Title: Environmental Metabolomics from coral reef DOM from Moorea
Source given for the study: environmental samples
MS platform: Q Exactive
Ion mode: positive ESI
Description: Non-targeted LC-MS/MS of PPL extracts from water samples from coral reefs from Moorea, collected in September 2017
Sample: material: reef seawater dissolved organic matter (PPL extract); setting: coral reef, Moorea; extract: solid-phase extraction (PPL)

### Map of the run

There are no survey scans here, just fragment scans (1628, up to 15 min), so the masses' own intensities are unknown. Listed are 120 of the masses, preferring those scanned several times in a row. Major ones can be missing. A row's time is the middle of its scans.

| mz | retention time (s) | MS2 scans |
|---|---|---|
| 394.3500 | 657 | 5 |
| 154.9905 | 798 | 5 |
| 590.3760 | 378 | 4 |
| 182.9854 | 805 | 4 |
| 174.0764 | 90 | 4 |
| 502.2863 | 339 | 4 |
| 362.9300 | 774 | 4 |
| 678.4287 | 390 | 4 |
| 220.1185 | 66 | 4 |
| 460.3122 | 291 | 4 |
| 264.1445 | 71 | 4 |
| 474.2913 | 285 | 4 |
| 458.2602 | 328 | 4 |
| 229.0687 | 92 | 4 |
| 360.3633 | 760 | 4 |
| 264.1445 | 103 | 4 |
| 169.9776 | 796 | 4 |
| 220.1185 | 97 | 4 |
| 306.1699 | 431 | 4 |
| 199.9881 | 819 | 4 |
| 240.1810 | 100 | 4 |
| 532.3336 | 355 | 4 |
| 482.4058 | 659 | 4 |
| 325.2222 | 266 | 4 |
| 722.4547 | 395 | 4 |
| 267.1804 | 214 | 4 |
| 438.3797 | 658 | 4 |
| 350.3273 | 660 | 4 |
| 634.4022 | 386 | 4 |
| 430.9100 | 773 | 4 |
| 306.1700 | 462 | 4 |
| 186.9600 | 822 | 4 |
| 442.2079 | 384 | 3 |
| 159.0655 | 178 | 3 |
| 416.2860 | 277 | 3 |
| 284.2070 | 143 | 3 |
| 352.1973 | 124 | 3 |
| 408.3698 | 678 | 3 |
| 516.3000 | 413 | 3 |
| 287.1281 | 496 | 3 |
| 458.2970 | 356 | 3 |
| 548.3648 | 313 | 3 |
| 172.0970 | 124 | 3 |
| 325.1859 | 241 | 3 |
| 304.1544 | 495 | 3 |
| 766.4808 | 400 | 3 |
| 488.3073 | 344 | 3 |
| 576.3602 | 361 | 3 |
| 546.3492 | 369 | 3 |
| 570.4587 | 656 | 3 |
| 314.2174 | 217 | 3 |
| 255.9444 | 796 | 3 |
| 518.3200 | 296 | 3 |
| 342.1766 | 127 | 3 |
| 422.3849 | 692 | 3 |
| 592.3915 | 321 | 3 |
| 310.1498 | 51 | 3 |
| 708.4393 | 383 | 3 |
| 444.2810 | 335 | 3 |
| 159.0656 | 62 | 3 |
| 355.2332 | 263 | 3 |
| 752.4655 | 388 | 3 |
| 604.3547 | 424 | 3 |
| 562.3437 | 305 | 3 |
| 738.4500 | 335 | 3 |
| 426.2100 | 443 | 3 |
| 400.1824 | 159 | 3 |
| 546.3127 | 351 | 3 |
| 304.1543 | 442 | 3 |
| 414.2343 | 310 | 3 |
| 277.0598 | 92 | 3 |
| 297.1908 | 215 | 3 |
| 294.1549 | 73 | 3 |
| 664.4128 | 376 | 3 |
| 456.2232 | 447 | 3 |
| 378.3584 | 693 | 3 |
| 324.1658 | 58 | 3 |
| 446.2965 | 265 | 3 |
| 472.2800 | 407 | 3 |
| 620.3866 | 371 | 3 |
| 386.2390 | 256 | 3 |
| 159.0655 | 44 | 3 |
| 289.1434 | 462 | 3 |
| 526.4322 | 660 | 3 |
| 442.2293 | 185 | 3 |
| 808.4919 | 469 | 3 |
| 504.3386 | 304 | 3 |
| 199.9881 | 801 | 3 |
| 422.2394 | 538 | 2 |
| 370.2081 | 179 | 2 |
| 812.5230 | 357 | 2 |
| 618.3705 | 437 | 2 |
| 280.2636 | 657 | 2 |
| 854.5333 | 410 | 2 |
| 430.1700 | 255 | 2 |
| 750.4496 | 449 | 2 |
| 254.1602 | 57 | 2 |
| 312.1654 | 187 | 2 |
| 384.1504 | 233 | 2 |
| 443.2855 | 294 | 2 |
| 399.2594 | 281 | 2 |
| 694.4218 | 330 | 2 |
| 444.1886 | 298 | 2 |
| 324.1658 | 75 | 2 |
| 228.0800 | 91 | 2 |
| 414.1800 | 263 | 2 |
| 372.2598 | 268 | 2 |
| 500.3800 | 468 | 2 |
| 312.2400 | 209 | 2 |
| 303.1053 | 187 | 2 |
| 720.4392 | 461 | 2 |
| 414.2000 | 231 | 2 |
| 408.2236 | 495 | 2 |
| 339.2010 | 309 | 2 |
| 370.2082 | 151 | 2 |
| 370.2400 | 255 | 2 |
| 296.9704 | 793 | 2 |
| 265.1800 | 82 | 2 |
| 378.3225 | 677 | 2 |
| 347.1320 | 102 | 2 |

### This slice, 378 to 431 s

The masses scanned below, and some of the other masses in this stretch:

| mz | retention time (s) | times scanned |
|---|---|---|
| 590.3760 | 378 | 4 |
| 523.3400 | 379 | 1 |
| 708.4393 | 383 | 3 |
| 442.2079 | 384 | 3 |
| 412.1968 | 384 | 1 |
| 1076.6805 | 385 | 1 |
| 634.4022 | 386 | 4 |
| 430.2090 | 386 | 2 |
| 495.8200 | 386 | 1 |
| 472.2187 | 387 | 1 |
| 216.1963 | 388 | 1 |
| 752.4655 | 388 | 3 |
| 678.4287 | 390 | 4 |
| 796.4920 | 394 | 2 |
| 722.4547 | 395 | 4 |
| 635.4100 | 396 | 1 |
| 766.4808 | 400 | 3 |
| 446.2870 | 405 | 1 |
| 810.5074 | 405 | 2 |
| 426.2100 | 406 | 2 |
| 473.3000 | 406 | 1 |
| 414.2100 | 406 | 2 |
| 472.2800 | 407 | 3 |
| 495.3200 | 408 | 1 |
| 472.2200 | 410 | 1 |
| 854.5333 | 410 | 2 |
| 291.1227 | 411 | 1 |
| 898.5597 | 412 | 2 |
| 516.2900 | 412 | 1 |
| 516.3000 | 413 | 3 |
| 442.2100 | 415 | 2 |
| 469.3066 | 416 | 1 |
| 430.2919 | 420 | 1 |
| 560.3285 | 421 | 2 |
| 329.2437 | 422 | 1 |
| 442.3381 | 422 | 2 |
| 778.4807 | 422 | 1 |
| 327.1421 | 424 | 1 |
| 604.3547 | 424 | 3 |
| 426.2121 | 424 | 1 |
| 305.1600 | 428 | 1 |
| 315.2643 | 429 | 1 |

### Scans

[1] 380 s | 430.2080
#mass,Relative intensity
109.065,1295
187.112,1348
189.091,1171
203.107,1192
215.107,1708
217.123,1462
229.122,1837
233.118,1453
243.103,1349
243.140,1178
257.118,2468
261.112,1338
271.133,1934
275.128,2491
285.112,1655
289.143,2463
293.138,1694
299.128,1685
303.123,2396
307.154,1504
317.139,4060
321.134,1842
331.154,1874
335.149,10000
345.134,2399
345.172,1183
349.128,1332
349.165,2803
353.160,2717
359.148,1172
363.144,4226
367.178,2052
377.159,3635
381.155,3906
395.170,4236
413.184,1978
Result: C20H32NO9+; most likely C20H28O9 as [M+NH4]+. No structure assigned. (p = 0.98).
Peak formulas, by exact mass: 109.065 C7H9O+; 187.112 C13H15O+; 189.091 C12H13O2+; 203.107 C13H15O2+; 215.107 C14H15O2+; 217.123 C14H17O2+; 229.122 C15H17O2+; 233.118 C14H17O3+; 271.133 C17H19O3+; 285.112 C17H17O4+; 289.143 C17H21O4+; 293.138 C16H21O5+; 299.128 C18H19O4+; 303.123 C17H19O5+; 307.154 C17H23O5+; 317.139 C18H21O5+; 321.134 C17H21O6+; 331.154 C19H23O5+; 335.149 C18H23O6+; 345.134 C19H21O6+; 349.128 C18H21O7+; 349.165 C19H25O6+; 353.160 C18H25O7+; 359.148 C20H23O6+; 363.144 C19H23O7+; 377.159 C20H25O7+; 381.155 C19H25O8+; 395.170 C20H27O8+

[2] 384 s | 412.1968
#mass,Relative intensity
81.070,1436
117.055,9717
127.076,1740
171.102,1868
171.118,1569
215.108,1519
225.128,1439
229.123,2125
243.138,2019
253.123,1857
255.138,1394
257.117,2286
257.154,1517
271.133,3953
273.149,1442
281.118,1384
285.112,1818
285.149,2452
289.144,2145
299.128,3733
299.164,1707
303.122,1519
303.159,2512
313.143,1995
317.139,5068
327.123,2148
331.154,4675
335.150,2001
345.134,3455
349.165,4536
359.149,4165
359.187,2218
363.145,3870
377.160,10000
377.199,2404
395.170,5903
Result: C20H30NO8+; most likely C20H26O8 as [M+NH4]+. No structure assigned. (p = 0.95).
Peak formulas, by exact mass: 81.070 C6H9+; 117.055 C5H9O3+; 127.076 C7H11O2+; 171.102 C9H15O3+; 171.118 C13H15+; 215.108 C14H15O2+; 225.128 C16H17O+; 229.123 C15H17O2+; 243.138 C16H19O2+; 253.123 C17H17O2+; 255.138 C17H19O2+; 257.154 C17H21O2+; 271.133 C17H19O3+; 273.149 C17H21O3+; 281.118 C18H17O3+; 285.112 C17H17O4+; 285.149 C18H21O3+; 289.144 C17H21O4+; 299.128 C18H19O4+; 299.164 C19H23O3+; 303.122 C17H19O5+; 303.159 C18H23O4+; 313.143 C19H21O4+; 317.139 C18H21O5+; 327.123 C19H19O5+; 331.154 C19H23O5+; 335.150 C18H23O6+; 345.134 C19H21O6+; 349.165 C19H25O6+; 359.149 C20H23O6+; 363.145 C19H23O7+; 377.160 C20H25O7+; 395.170 C20H27O8+

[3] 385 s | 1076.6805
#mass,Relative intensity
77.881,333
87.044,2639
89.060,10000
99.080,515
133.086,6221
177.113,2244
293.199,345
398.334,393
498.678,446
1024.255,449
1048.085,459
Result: Best ion formula, uncertain: C48H102NO24+. (p = 0.68). Class: Organooxygen compounds.
Ranked candidates for C48H98O24 [M+NH4]+: OCCOCCOCCOCCOCCOCCOCCOCCOCCOCCOCCOCCCCOCCOCCOCCOCCOCCOCCOCCOCCOCCOCCOCCO (0.15); CCC(COCCOCCOCCOCCOCCOCCOCCO)(COCCOCCOCCOCCOCCOCCOCCO)COCCOCCOCCOCCOCCOCCOCCO (in silico) (0.06); not listed (0.79)
Peak formulas, by exact mass: 87.044 C4H7O2+; 89.060 C4H9O2+; 99.080 C6H11O+; 177.113 C8H17O4+

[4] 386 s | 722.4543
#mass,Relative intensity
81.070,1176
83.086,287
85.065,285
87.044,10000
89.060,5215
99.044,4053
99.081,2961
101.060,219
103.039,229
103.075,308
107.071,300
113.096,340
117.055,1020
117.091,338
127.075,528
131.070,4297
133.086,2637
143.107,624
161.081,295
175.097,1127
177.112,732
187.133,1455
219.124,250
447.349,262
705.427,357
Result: C32H68NO16+; most likely C32H64O16 as [M+NH4]+. No structure assigned. (p = 0.97).
Peak formulas, by exact mass: 81.070 C6H9+; 87.044 C4H7O2+; 89.060 C4H9O2+; 99.044 C5H7O2+; 99.081 C6H11O+; 117.055 C5H9O3+; 127.075 C7H11O2+; 131.070 C6H11O3+; 143.107 C8H15O2+; 175.097 C8H15O4+; 177.112 C8H17O4+; 187.133 C10H19O3+

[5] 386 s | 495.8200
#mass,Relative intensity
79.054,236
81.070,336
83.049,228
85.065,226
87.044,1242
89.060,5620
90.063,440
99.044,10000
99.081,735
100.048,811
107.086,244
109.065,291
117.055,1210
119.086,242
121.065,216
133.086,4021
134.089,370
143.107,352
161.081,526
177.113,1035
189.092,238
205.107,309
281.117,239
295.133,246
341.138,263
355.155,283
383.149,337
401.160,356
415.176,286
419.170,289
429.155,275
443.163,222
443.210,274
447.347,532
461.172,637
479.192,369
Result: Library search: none. No confident formula. By mass alone: 161.081 C7H13O4+, 117.055 C5H9O3+, 99.081 C6H11O+, 99.044 C5H7O2+, 89.060 C4H9O2+, 87.044 C4H7O2+. Possible markers: 89.060 (polyethylene glycol unit).

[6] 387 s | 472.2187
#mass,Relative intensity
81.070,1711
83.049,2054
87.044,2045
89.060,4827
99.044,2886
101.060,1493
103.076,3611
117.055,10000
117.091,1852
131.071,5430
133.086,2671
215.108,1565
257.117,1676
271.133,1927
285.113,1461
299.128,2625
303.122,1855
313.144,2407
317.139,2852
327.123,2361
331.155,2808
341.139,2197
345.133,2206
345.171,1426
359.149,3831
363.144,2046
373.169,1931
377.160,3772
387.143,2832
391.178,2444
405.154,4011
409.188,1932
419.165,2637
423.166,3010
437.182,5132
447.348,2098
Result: C22H34NO10+; most likely C22H30O10 as [M+NH4]+. No structure assigned. (p = 0.90).
Peak formulas, by exact mass: 81.070 C6H9+; 83.049 C5H7O+; 87.044 C4H7O2+; 89.060 C4H9O2+; 99.044 C5H7O2+; 101.060 C5H9O2+; 103.076 C5H11O2+; 117.055 C5H9O3+; 117.091 C6H13O2+; 131.071 C6H11O3+; 215.108 C14H15O2+; 257.117 C16H17O3+; 313.144 C19H21O4+; 327.123 C19H19O5+; 331.155 C19H23O5+; 341.139 C20H21O5+; 345.133 C19H21O6+; 359.149 C20H23O6+; 363.144 C19H23O7+; 377.160 C20H25O7+; 405.154 C21H25O8+; 423.166 C21H27O9+; 437.182 C22H29O9+

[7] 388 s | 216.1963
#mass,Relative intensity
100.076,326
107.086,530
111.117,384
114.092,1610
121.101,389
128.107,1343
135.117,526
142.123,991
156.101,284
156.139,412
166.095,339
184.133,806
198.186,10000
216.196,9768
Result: The ion is C12H26NO2+. (p = 1.00).
Peak formulas, by exact mass: 107.086 C8H11+; 114.092 C6H12NO+; 128.107 C7H14NO+; 135.117 C10H15+; 142.123 C8H16NO+; 156.139 C9H18NO+; 198.186 C12H24NO+; 216.196 precursor

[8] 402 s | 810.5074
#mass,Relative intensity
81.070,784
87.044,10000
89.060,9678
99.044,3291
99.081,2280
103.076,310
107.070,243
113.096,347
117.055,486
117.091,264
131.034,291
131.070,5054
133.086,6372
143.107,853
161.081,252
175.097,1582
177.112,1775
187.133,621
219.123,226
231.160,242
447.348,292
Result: C36H76NO18+; most likely C36H72O18 as [M+NH4]+. No structure assigned. (p = 0.90).
Peak formulas, by exact mass: 81.070 C6H9+; 87.044 C4H7O2+; 89.060 C4H9O2+; 99.044 C5H7O2+; 99.081 C6H11O+; 117.055 C5H9O3+; 131.070 C6H11O3+; 143.107 C8H15O2+; 175.097 C8H15O4+; 177.112 C8H17O4+; 187.133 C10H19O3+

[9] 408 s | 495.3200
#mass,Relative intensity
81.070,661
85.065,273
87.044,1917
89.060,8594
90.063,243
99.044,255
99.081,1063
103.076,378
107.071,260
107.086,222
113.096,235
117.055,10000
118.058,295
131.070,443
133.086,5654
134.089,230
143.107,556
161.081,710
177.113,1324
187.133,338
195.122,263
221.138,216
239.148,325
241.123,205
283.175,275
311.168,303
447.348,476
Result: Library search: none. No confident formula. By mass alone: 161.081 C7H13O4+, 143.107 C8H15O2+, 117.055 C5H9O3+, 99.081 C6H11O+, 89.060 C4H9O2+, 87.044 C4H7O2+, 81.070 C6H9+. Possible markers: 89.060 (polyethylene glycol unit).

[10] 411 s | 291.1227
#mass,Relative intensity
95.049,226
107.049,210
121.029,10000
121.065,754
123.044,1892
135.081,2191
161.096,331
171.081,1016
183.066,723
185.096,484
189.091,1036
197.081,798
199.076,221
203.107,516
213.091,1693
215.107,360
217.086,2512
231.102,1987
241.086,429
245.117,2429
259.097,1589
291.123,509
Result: The ion is C16H19O5+. (p = 0.99).
Peak formulas, by exact mass: 121.029 C7H5O2+; 121.065 C8H9O+; 123.044 C7H7O2+; 135.081 C9H11O+; 171.081 C12H11O+; 183.066 C9H11O4+; 185.096 C13H13O+; 189.091 C12H13O2+; 197.081 C10H13O4+; 203.107 C13H15O2+; 213.091 C14H13O2+; 217.086 C13H13O3+; 231.102 C14H15O3+; 241.086 C15H13O3+; 245.117 C15H17O3+; 259.097 C15H15O4+; 291.123 precursor

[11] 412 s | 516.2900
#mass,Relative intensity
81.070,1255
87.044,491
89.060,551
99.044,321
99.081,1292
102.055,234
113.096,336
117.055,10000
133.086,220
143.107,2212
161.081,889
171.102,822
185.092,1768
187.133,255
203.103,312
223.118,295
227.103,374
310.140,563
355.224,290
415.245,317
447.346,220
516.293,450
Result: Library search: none. No confident formula. By mass alone: 171.102 C9H15O3+, 161.081 C7H13O4+, 143.107 C8H15O2+, 117.055 C5H9O3+, 99.081 C6H11O+, 89.060 C4H9O2+, 81.070 C6H9+.

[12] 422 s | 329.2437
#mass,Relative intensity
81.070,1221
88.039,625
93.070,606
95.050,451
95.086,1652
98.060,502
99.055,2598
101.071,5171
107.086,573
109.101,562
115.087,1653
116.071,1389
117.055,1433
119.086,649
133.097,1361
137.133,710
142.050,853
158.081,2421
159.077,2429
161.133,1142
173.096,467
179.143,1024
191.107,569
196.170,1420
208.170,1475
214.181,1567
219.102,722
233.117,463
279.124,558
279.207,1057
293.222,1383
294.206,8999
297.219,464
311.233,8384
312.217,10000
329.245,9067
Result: The ion is C17H33N2O4+. (p = 0.99). Class: Carboxylic acids and derivatives.
Peak formulas, by exact mass: 81.070 C6H9+; 88.039 C3H6NO2+; 93.070 C7H9+; 95.050 C6H7O+; 95.086 C7H11+; 98.060 C5H8NO+; 99.055 C4H7N2O+; 101.071 C4H9N2O+; 107.086 C8H11+; 109.101 C8H13+; 115.087 C5H11N2O+; 116.071 C5H10NO2+; 117.055 C5H9O3+; 119.086 C9H11+; 137.133 C10H17+; 142.050 C6H8NO3+; 158.081 C7H12NO3+; 159.077 C6H11N2O3+; 161.133 C12H17+; 173.096 C12H13O+; 179.143 C12H19O+; 196.170 C12H22NO+; 208.170 C13H22NO+; 214.181 C12H24NO2+; 279.207 C16H27N2O2+; 293.222 C17H29N2O2+; 294.206 C17H28NO3+; 311.233 C17H31N2O3+; 312.217 C17H30NO4+; 329.245 precursor

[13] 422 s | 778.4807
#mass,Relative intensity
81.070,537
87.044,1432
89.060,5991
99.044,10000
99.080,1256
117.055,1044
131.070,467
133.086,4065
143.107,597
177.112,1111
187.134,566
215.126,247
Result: C35H72NO17+; most likely C35H68O17 as [M+NH4]+. No structure assigned. (p = 0.99).
Ranked candidates for C35H68O17 [M+NH4]+: C#CCOCCOCCOCCOCCOCCOCCOCCOCCOCCOCCOCCOCCOCCOCCOCCOCCO (0.16); not listed (0.84)
Peak formulas, by exact mass: 81.070 C6H9+; 87.044 C4H7O2+; 89.060 C4H9O2+; 99.044 C5H7O2+; 99.080 C6H11O+; 117.055 C5H9O3+; 131.070 C6H11O3+; 143.107 C8H15O2+; 177.112 C8H17O4+; 187.134 C10H19O3+

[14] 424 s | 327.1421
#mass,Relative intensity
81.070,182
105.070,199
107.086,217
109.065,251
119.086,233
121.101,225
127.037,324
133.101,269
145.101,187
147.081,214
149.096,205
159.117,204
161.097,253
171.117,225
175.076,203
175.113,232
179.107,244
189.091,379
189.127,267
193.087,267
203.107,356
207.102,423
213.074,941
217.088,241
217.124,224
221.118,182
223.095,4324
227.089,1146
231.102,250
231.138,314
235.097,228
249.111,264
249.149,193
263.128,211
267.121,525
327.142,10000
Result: C14H24NaO7+; most likely C14H24O7 as [M+Na]+. No structure assigned. (p = 0.98).
Peak formulas, by exact mass: 81.070 C6H9+; 105.070 C8H9+; 107.086 C8H11+; 109.065 C7H9O+; 119.086 C9H11+; 121.101 C9H13+; 127.037 C4H8NaO3+; 145.101 C11H13+; 147.081 C10H11O+; 149.096 C10H13O+; 159.117 C12H15+; 161.097 C11H13O+; 171.117 C13H15+; 175.076 C11H11O2+; 175.113 C12H15O+; 179.107 C11H15O2+; 189.091 C12H13O2+; 189.127 C13H17O+; 193.087 C11H13O3+; 203.107 C13H15O2+; 207.102 C12H15O3+; 213.074 C8H14NaO5+; 221.118 C13H17O3+; 223.095 C10H16NaO4+; 227.089 C9H16NaO5+; 231.102 C14H15O3+; 235.097 C13H15O4+; 249.111 C12H18NaO4+; 267.121 C12H20NaO5+; 327.142 precursor

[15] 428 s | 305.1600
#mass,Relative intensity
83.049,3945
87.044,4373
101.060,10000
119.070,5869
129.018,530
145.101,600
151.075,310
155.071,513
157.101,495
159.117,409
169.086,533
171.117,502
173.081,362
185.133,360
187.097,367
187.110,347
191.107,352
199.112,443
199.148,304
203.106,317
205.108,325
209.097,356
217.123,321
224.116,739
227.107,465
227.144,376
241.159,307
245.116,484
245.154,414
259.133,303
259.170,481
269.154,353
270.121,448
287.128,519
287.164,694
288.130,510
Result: Appears at about the same time as scan 14, and the two masses fit one molecule, C14H24O7, as [M+Na]+ there and [M+H]+ here. The ion is then C14H25O7+.
Peak formulas, by exact mass: 83.049 C5H7O+; 87.044 C4H7O2+; 101.060 C5H9O2+; 119.070 C5H11O3+; 129.018 C5H5O4+; 145.101 C11H13+; 155.071 C8H11O3+; 157.101 C12H13+; 159.117 C12H15+; 169.086 C9H13O3+; 171.117 C13H15+

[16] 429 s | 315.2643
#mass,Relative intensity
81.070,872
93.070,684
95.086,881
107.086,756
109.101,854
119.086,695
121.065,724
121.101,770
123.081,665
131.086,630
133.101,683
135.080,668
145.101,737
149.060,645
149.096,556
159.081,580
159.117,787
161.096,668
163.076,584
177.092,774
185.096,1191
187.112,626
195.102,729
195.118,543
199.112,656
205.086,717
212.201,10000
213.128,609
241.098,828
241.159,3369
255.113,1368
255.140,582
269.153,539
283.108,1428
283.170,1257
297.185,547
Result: The ion is C17H35N2O3+. (p = 0.99).
Peak formulas, by exact mass: 81.070 C6H9+; 93.070 C7H9+; 95.086 C7H11+; 107.086 C8H11+; 109.101 C8H13+; 119.086 C9H11+; 121.065 C8H9O+; 121.101 C9H13+; 123.081 C8H11O+; 131.086 C10H11+; 135.080 C9H11O+; 145.101 C11H13+; 149.060 C9H9O2+; 149.096 C10H13O+; 159.081 C11H11O+; 159.117 C12H15+; 161.096 C11H13O+; 163.076 C10H11O2+; 212.201 C13H26NO+

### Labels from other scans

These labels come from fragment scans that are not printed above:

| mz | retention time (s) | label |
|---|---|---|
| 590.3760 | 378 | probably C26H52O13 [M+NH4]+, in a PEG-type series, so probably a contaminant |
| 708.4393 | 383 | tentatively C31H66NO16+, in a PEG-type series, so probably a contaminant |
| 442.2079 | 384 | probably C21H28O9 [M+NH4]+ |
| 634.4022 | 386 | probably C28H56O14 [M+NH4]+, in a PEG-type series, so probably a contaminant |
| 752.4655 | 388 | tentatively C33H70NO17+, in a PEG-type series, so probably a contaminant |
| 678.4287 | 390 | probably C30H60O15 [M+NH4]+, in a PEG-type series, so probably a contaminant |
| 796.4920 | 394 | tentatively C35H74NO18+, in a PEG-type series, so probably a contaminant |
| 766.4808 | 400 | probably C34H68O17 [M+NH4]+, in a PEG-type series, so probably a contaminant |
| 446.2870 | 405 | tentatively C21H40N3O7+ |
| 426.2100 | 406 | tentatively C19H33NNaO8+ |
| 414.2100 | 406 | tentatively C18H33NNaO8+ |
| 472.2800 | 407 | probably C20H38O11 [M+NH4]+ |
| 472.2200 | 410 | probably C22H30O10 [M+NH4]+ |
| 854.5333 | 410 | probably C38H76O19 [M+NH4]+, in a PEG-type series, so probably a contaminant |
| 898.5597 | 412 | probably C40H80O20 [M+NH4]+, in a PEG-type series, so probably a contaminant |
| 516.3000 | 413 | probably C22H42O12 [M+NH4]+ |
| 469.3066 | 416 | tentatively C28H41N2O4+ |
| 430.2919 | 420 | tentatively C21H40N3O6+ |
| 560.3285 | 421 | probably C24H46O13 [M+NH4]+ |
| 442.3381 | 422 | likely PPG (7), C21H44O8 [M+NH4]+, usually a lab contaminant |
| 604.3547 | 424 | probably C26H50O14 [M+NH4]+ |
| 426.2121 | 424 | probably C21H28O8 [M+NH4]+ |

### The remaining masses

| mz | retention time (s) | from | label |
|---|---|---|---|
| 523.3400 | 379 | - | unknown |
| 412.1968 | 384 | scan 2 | probably C20H26O8 [M+NH4]+ |
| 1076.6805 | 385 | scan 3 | tentatively C48H102NO24+ |
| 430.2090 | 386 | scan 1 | probably C20H28O9 [M+NH4]+ |
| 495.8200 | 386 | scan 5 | unknown |
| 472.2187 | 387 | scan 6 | probably C22H30O10 [M+NH4]+ |
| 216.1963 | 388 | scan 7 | C12H26NO2+ |
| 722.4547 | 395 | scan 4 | probably C32H64O16 [M+NH4]+, in a PEG-type series, so probably a contaminant |
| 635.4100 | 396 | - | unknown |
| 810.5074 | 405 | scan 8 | probably C36H72O18 [M+NH4]+, in a PEG-type series, so probably a contaminant |
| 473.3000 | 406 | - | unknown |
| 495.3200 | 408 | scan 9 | unknown |
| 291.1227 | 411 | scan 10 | C16H19O5+ |
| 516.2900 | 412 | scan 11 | unknown |
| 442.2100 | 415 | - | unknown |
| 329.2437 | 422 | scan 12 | C17H33N2O4+ |
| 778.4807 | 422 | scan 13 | probably C35H68O17 [M+NH4]+ |
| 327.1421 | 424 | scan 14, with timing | probably [M+Na]+ of the molecule that gives 305.1600 (C14H24O7) |
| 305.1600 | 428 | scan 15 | probably C14H24O7 [M+H]+ |
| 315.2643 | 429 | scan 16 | C17H35N2O3+ |

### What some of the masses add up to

- At 428 s, 2 masses probably come from one molecule, C14H24O7: 305.1600 [M+H]+ and 327.1421 [M+Na]+.